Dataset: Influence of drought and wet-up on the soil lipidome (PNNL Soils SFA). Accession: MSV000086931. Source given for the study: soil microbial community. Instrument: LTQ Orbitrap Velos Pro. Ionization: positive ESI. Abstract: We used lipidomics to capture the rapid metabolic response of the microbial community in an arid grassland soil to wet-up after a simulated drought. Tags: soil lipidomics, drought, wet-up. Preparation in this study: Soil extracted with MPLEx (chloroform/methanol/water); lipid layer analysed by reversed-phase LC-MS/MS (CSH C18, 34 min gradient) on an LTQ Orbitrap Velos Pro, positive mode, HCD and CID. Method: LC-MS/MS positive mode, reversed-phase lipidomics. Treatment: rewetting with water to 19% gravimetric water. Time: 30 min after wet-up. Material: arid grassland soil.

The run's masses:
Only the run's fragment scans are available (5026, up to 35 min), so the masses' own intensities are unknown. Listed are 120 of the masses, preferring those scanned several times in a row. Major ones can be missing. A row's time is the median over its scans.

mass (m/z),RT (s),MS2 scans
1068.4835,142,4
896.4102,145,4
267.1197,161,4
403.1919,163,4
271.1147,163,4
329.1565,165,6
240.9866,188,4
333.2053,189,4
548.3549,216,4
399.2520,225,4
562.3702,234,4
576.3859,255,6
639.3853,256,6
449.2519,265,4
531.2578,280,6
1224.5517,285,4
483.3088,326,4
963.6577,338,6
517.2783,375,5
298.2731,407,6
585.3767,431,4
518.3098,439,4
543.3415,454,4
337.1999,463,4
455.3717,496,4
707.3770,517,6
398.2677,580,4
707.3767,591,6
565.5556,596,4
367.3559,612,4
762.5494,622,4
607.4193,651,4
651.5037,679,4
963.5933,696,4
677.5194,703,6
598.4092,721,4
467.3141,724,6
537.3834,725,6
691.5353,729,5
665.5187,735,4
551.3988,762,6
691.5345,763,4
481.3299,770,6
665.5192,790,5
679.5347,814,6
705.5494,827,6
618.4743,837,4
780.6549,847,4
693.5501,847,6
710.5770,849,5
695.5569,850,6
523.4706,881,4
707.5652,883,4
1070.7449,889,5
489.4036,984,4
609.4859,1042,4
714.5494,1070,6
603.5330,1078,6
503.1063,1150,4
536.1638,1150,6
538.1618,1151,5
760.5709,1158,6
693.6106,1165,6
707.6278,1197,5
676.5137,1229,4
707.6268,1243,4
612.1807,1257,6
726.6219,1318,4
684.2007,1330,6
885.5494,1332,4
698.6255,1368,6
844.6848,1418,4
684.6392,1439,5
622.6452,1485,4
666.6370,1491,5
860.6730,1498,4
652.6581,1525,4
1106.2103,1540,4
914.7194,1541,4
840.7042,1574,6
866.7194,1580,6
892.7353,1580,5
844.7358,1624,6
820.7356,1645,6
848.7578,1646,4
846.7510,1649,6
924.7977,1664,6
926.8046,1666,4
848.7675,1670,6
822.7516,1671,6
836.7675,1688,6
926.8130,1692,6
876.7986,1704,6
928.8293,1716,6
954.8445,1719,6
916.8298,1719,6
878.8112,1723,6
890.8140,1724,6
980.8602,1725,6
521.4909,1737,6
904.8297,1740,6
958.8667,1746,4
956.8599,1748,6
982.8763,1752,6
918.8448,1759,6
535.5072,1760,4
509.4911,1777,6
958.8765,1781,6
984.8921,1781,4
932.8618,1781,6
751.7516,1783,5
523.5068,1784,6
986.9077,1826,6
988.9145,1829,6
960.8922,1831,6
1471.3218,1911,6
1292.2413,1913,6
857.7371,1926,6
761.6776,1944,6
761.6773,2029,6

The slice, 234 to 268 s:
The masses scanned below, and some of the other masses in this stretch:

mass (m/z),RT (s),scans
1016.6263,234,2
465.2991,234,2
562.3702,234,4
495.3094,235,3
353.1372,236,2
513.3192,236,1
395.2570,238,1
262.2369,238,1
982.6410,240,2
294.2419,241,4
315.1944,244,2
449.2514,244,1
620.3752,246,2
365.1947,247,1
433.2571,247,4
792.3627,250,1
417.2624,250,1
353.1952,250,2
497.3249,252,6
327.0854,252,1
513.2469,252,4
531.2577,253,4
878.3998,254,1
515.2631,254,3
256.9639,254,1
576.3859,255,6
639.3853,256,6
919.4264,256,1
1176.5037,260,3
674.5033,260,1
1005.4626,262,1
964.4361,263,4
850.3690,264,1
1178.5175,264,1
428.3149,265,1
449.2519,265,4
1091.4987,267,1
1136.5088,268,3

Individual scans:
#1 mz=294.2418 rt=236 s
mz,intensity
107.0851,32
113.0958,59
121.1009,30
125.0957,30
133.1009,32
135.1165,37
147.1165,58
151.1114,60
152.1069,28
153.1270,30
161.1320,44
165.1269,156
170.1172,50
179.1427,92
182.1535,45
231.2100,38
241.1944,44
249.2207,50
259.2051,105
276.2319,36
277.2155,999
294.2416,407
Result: Composition C18H32NO2+; not identified further. Estimated probability 1.00.
Fragment ions: m/z 294.2416 C18H32NO2+ precursor; m/z 277.2155 C18H29O2+ loss of NH3; m/z 259.2051 C18H27O+ loss of H2O + NH3; m/z 249.2207 C17H29O+ loss of CH3NO; m/z 241.1944 C18H25+ loss of 2 H2O + NH3; m/z 182.1535 C11H20NO+; m/z 179.1427 C12H19O+; m/z 170.1172 C9H16NO2+; m/z 165.1269 C11H17O+; m/z 161.1320 C12H17+; m/z 151.1114 C10H15O+; m/z 147.1165 C11H15+; m/z 113.0958 C7H13O+

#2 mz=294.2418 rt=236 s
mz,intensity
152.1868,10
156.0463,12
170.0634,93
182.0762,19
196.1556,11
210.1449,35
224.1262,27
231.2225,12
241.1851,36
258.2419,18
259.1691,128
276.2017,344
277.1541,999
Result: Composition C18H32NO2+; not identified further. This scan alone may not settle the call. Some main peaks are unassigned, so the spectrum may be mixed.

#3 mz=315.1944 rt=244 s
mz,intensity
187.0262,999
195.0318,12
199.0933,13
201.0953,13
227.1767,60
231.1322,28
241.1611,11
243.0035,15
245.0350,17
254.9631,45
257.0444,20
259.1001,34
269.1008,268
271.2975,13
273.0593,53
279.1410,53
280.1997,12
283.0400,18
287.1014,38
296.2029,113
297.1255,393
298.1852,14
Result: Composition C20H27O3+; not identified further. This scan alone may not settle the call. Some main peaks are unassigned, so the spectrum may be mixed.

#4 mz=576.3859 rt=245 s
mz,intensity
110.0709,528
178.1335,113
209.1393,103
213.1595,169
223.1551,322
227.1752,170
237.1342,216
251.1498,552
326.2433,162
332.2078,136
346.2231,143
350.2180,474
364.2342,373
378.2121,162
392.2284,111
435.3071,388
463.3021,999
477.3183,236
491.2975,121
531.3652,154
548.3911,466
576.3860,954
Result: C29H50N7O5+; most likely C29H49N7O5 as [M+H]+. No structure assigned. Estimated probability 0.88.
Fragment ions: m/z 576.3860 C29H50N7O5+ precursor; m/z 548.3911 C28H50N7O4+ loss of CO; m/z 531.3652 C28H47N6O4+ loss of CH3NO; m/z 491.2975 C24H39N6O5+ loss of C5H11N; m/z 463.3021 C23H39N6O4+; m/z 392.2284 C19H30N5O4+; m/z 378.2121 C18H28N5O4+; m/z 364.2342 C18H30N5O3+; m/z 350.2180 C17H28N5O3+; m/z 346.2231 C18H28N5O2+; m/z 332.2078 C17H26N5O2+; m/z 326.2433 C17H32N3O3+; m/z 251.1498 C12H19N4O2+; m/z 237.1342 C11H17N4O2+; m/z 227.1752 C12H23N2O2+; m/z 223.1551 C11H19N4O+; m/z 213.1595 C11H21N2O2+; m/z 209.1393 C10H17N4O+; m/z 178.1335 C10H16N3+; m/z 110.0709 C5H8N3+

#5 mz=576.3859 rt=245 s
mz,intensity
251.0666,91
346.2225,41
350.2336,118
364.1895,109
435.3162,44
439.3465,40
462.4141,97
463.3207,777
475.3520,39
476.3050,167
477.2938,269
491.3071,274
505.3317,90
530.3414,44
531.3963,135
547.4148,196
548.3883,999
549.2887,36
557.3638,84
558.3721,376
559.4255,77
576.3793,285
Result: C29H50N7O5+; most likely C29H49N7O5 as [M+H]+. No structure assigned. Estimated probability 0.82. Likely class: Carboxylic acids and derivatives. This scan alone may not settle the call.
Fragment ions: m/z 576.3793 C29H50N7O5+ precursor; m/z 558.3721 C29H48N7O4+ loss of H2O; m/z 548.3883 C28H50N7O4+ loss of CO; m/z 530.3414 C27H44N7O4+ loss of C2H6O; m/z 491.3071 C25H41N5O5+•; m/z 350.2336 C23H30N2O+•; m/z 346.2225 C18H28N5O2+

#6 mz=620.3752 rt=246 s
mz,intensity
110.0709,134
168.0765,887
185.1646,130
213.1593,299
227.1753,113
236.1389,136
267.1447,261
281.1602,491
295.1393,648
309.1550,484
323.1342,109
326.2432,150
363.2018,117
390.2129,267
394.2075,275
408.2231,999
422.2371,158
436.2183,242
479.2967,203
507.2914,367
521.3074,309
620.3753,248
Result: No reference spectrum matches. Formula: undetermined. Small ions: 110.0709 C5H8N3+.

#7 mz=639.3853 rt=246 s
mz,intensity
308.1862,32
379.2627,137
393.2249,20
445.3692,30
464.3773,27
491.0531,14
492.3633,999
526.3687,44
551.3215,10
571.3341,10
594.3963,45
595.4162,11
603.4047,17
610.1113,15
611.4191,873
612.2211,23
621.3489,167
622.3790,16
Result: Tentative composition C34H51N6O6+. This scan alone may not settle the call.

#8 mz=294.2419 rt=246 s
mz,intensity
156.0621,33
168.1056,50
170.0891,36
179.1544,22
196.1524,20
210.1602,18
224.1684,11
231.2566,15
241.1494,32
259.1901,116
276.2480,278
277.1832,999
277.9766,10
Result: Composition C18H32NO2+; not identified further. This scan alone may not settle the call. Some main peaks are unassigned, so the spectrum may be mixed.

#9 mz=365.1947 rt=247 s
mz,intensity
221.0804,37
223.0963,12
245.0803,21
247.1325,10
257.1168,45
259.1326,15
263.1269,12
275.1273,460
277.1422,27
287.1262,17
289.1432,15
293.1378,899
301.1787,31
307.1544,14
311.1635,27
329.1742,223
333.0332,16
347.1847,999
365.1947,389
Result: C20H29O6+; most likely C20H28O6 as [M+H]+. No structure assigned. Estimated probability 0.92.
Fragment ions: m/z 365.1947 C20H29O6+ precursor; m/z 347.1847 C20H27O5+ loss of H2O; m/z 329.1742 C20H25O4+ loss of 2 H2O; m/z 293.1378 C16H21O5+ loss of C4H8O; m/z 275.1273 C16H19O4+ loss of C4H10O2

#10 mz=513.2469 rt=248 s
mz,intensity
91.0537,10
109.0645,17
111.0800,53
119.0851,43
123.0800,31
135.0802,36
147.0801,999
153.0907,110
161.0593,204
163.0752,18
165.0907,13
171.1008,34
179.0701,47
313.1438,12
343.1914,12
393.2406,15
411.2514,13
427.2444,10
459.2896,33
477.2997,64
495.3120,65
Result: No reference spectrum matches. Formula candidates: C29H37O8+, score 0.67. Assuming C29H37O8+: assigned product ions: 179.0701 C10H11O3+, 161.0593 C10H9O2+, 153.0907 C9H13O2+, 147.0801 C10H11O+, 119.0851 C9H11+, 111.0800 C7H11O+.

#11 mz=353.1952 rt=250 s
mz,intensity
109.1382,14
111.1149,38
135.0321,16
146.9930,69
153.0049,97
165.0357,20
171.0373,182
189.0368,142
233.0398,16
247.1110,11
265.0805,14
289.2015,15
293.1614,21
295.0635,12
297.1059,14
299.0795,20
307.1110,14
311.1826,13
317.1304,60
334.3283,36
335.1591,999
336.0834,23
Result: Composition C19H29O6+; not identified further. This scan alone may not settle the call. Some main peaks are unassigned, so the spectrum may be mixed.

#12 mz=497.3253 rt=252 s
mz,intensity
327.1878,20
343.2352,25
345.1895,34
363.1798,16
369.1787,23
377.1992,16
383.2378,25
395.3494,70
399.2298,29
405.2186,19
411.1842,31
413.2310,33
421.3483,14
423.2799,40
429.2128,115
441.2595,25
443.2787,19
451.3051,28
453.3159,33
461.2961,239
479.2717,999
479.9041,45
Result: Composition C31H45O5+; not identified further. This scan alone may not settle the call. Some main peaks are unassigned, so the spectrum may be mixed.

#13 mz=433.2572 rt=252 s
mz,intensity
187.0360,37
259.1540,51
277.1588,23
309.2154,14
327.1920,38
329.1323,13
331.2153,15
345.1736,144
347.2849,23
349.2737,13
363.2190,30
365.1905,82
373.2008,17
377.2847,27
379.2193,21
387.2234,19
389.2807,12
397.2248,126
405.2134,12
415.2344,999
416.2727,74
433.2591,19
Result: Tentative composition C25H37O6+. This scan alone may not settle the call. Some main peaks are unassigned, so the spectrum may be mixed.

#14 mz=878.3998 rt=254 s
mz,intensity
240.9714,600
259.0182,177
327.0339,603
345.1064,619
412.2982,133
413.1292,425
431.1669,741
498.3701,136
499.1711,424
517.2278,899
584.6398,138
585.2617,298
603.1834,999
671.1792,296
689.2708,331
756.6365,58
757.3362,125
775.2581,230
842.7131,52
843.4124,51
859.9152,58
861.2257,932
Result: Tentative composition C40H64NO20+. Another ion of the same compound would help confirm this. Estimated probability 0.76.
Fragment ions: m/z 757.3362 C32H55NO19+•; m/z 689.2708 C27H47NO19+•; m/z 585.2617 C24H43NO15+•; m/z 517.2278 C24H37O12+; m/z 498.3701 C32H50O4+•; m/z 431.1669 C23H27O8+; m/z 412.2982 C30H38N+; m/z 327.0339 C13H11O10+

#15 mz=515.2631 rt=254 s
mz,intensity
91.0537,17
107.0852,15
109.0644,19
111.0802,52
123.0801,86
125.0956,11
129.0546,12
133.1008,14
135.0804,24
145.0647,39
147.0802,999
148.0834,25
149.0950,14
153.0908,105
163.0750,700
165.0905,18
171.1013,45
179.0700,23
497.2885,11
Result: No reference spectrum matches. Formula candidates: C29H39O8+, score 0.84. Assuming C29H39O8+: fragment formulas: 171.1013 C9H15O3+, 163.0750 C10H11O2+, 153.0908 C9H13O2+, 147.0802 C10H11O+, 123.0801 C8H11O+, 111.0802 C7H11O+.

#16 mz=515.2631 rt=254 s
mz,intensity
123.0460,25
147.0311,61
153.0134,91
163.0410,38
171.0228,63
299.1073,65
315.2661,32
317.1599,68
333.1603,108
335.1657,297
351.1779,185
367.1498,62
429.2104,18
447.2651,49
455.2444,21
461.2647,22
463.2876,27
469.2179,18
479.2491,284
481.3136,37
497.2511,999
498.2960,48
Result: Likely Lucidenic acid D, CC(=O)OC1C(=O)C2=C(C(=O)CC3C(C)(C)C(=O)CCC23C)C2(C)C(=O)CC(C(C)CCC(=O)O)C12C (C29H38O8, [M+H]+). Estimated probability 0.70.
Ranked candidates for C29H38O8 [M+H]+: 70% Lucidenic acid D, CC(=O)OC1C(=O)C2=C(C(=O)CC3C(C)(C)C(=O)CCC23C)C2(C)C(=O)CC(C(C)CCC(=O)O)C12C; 30% none of these
Fragment ions: m/z 497.2511 C29H37O7+ loss of H2O; m/z 351.1779 C19H27O6+; m/z 317.1599 C15H25O7+

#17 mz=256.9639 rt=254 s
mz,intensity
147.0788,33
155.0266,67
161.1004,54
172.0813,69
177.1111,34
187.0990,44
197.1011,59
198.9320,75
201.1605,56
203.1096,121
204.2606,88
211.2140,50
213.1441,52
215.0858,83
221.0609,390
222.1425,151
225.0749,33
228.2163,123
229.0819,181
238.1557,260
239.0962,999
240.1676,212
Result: Likely inorganic or metal-containing ion. This scan alone may not settle the call. Estimated probability 0.78.

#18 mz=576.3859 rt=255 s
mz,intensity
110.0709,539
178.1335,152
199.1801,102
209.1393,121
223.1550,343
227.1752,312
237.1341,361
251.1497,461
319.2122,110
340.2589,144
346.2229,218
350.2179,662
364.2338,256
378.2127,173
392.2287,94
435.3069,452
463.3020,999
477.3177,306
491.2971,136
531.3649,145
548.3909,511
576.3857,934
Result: C29H50N7O5+; most likely C29H49N7O5 as [M+H]+. No structure assigned. Estimated probability 0.88. Likely class: Carboxylic acids and derivatives.
Fragment ions: m/z 576.3857 C29H50N7O5+ precursor; m/z 548.3909 C28H50N7O4+ loss of CO; m/z 531.3649 C28H47N6O4+ loss of CH3NO; m/z 491.2971 C24H39N6O5+ loss of C5H11N; m/z 477.3177 C24H41N6O4+ loss of C5H9NO; m/z 463.3020 C23H39N6O4+; m/z 392.2287 C19H30N5O4+; m/z 378.2127 C18H28N5O4+; m/z 364.2338 C18H30N5O3+; m/z 350.2179 C17H28N5O3+; m/z 346.2229 C18H28N5O2+; m/z 340.2589 C18H34N3O3+; m/z 319.2122 C17H27N4O2+; m/z 251.1497 C12H19N4O2+; m/z 237.1341 C11H17N4O2+; m/z 227.1752 C12H23N2O2+; m/z 223.1550 C11H19N4O+; m/z 209.1393 C10H17N4O+; m/z 199.1801 C11H23N2O+; m/z 178.1335 C10H16N3+; m/z 110.0709 C5H8N3+

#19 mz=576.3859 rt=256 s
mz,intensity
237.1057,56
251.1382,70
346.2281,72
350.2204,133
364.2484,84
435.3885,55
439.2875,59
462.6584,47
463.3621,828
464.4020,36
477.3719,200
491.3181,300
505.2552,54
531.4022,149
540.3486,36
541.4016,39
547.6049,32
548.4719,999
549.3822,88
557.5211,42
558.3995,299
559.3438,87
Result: Tentative composition C29H50N7O5+. This scan alone may not settle the call.

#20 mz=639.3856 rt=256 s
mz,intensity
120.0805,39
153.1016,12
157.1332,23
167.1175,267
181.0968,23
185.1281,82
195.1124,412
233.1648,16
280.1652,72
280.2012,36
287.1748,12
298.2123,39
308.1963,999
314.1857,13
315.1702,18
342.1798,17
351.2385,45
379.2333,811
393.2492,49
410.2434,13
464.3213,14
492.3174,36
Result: Tentative composition C34H51N6O6+. Estimated probability 0.82. Likely class: Carboxylic acids and derivatives.
Fragment ions: m/z 393.2492 C20H33N4O4+; m/z 379.2333 C19H31N4O4+; m/z 351.2385 C18H31N4O3+; m/z 308.1963 C16H26N3O3+; m/z 280.1652 C14H22N3O3+; m/z 195.1124 C10H15N2O2+; m/z 185.1281 C9H17N2O2+; m/z 167.1175 C9H15N2O+

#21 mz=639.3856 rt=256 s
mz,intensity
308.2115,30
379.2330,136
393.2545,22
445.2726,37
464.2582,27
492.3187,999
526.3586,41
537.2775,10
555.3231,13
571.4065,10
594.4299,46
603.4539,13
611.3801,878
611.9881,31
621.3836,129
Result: Tentative composition C34H51N6O6+. This scan alone may not settle the call. Estimated probability 0.81.
Fragment ions: m/z 379.2330 C19H31N4O4+

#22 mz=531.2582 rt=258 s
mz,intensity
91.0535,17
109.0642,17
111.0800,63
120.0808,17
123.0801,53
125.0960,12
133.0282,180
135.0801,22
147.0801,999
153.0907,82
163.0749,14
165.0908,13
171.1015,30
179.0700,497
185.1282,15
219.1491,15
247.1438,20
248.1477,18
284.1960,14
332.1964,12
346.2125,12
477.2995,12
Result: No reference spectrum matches. Formula: undetermined. Small ions: 123.0801 C8H11O+, 111.0800 C7H11O+.

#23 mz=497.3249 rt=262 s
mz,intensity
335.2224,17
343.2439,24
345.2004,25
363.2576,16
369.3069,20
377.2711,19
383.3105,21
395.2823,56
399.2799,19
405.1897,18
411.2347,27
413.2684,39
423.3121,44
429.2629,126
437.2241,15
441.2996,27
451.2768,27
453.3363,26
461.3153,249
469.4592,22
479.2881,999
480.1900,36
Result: Composition C31H45O5+; not identified further. This scan alone may not settle the call. Some main peaks are unassigned, so the spectrum may be mixed.

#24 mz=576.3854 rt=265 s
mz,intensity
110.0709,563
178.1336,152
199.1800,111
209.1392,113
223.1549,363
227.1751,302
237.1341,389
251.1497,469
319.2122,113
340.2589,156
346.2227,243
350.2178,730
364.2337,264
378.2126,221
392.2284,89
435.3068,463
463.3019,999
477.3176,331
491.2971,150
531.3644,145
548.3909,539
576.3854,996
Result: C29H50N7O5+; most likely C29H49N7O5 as [M+H]+. No structure assigned. Estimated probability 0.88. Likely class: Carboxylic acids and derivatives.
Fragment ions: m/z 576.3854 C29H50N7O5+ precursor; m/z 548.3909 C28H50N7O4+ loss of CO; m/z 531.3644 C28H47N6O4+ loss of CH3NO; m/z 491.2971 C24H39N6O5+ loss of C5H11N; m/z 477.3176 C24H41N6O4+ loss of C5H9NO; m/z 463.3019 C23H39N6O4+; m/z 435.3068 C22H39N6O3+; m/z 392.2284 C19H30N5O4+; m/z 378.2126 C18H28N5O4+; m/z 364.2337 C18H30N5O3+; m/z 350.2178 C17H28N5O3+; m/z 346.2227 C18H28N5O2+; m/z 340.2589 C18H34N3O3+; m/z 319.2122 C17H27N4O2+; m/z 251.1497 C12H19N4O2+; m/z 237.1341 C11H17N4O2+; m/z 227.1751 C12H23N2O2+; m/z 223.1549 C11H19N4O+; m/z 209.1392 C10H17N4O+; m/z 199.1800 C11H23N2O+; m/z 178.1336 C10H16N3+; m/z 110.0709 C5H8N3+

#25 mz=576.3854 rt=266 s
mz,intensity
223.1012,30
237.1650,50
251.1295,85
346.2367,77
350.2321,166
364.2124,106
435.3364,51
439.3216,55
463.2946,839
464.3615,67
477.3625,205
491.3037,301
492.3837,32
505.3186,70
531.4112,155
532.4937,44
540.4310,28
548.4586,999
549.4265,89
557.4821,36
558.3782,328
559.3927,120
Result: Tentative composition C29H50N7O5+. This scan alone may not settle the call.

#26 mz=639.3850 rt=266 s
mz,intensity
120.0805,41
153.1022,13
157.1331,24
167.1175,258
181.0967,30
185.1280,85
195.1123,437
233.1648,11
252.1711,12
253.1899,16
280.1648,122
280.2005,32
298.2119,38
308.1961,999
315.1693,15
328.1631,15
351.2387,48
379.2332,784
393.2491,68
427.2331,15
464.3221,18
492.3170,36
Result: Tentative composition C34H51N6O6+. Estimated probability 0.82.
Fragment ions: m/z 393.2491 C20H33N4O4+; m/z 379.2332 C19H31N4O4+; m/z 351.2387 C18H31N4O3+; m/z 308.1961 C16H26N3O3+; m/z 280.1648 C14H22N3O3+; m/z 195.1123 C10H15N2O2+; m/z 185.1280 C9H17N2O2+; m/z 167.1175 C9H15N2O+; m/z 120.0805 C8H10N+

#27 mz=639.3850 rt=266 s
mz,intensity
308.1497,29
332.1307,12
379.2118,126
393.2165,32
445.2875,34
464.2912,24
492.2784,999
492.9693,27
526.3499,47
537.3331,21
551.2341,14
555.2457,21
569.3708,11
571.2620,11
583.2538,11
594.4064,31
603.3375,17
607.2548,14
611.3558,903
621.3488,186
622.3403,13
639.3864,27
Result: Tentative composition C34H51N6O6+. This scan alone may not settle the call. Estimated probability 0.81.
Fragment ions: m/z 639.3864 C34H51N6O6+ precursor; m/z 621.3488 C34H47N5O6+•; m/z 611.3558 C32H47N6O6+ loss of C2H4; m/z 492.2784 C24H38N5O6+

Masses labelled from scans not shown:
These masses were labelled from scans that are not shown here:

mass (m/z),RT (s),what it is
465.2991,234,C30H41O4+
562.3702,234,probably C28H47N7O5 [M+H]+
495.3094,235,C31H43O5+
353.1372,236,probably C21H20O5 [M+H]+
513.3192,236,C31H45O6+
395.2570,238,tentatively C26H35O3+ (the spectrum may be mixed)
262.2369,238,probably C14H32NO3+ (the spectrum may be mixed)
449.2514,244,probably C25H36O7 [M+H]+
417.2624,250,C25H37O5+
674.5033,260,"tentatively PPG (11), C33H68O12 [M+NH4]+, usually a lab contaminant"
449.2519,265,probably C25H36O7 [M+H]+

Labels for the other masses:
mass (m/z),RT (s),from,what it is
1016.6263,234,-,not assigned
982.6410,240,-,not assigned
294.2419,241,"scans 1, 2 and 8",C18H32NO2+
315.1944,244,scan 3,probably C20H27O3+ (the spectrum may be mixed)
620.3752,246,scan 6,not assigned
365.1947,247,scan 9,probably C20H28O6 [M+H]+
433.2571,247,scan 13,tentatively C25H37O6+ (the spectrum may be mixed)
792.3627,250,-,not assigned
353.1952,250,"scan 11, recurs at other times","probably C19H29O6+ (the spectrum may be mixed) (perhaps background, or a peak's tail)"
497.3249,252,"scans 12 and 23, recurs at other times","probably C31H45O5+ (the spectrum may be mixed) (perhaps background, or a peak's tail)"
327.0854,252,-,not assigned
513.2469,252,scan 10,not assigned
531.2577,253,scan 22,not assigned
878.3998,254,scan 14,tentatively C40H64NO20+
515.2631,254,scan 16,"likely Lucidenic acid D, C29H38O8 [M+H]+"
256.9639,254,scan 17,probably an inorganic or metal-containing ion
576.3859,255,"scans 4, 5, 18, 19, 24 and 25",probably C29H49N7O5 [M+H]+
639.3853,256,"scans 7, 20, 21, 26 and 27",tentatively C34H51N6O6+
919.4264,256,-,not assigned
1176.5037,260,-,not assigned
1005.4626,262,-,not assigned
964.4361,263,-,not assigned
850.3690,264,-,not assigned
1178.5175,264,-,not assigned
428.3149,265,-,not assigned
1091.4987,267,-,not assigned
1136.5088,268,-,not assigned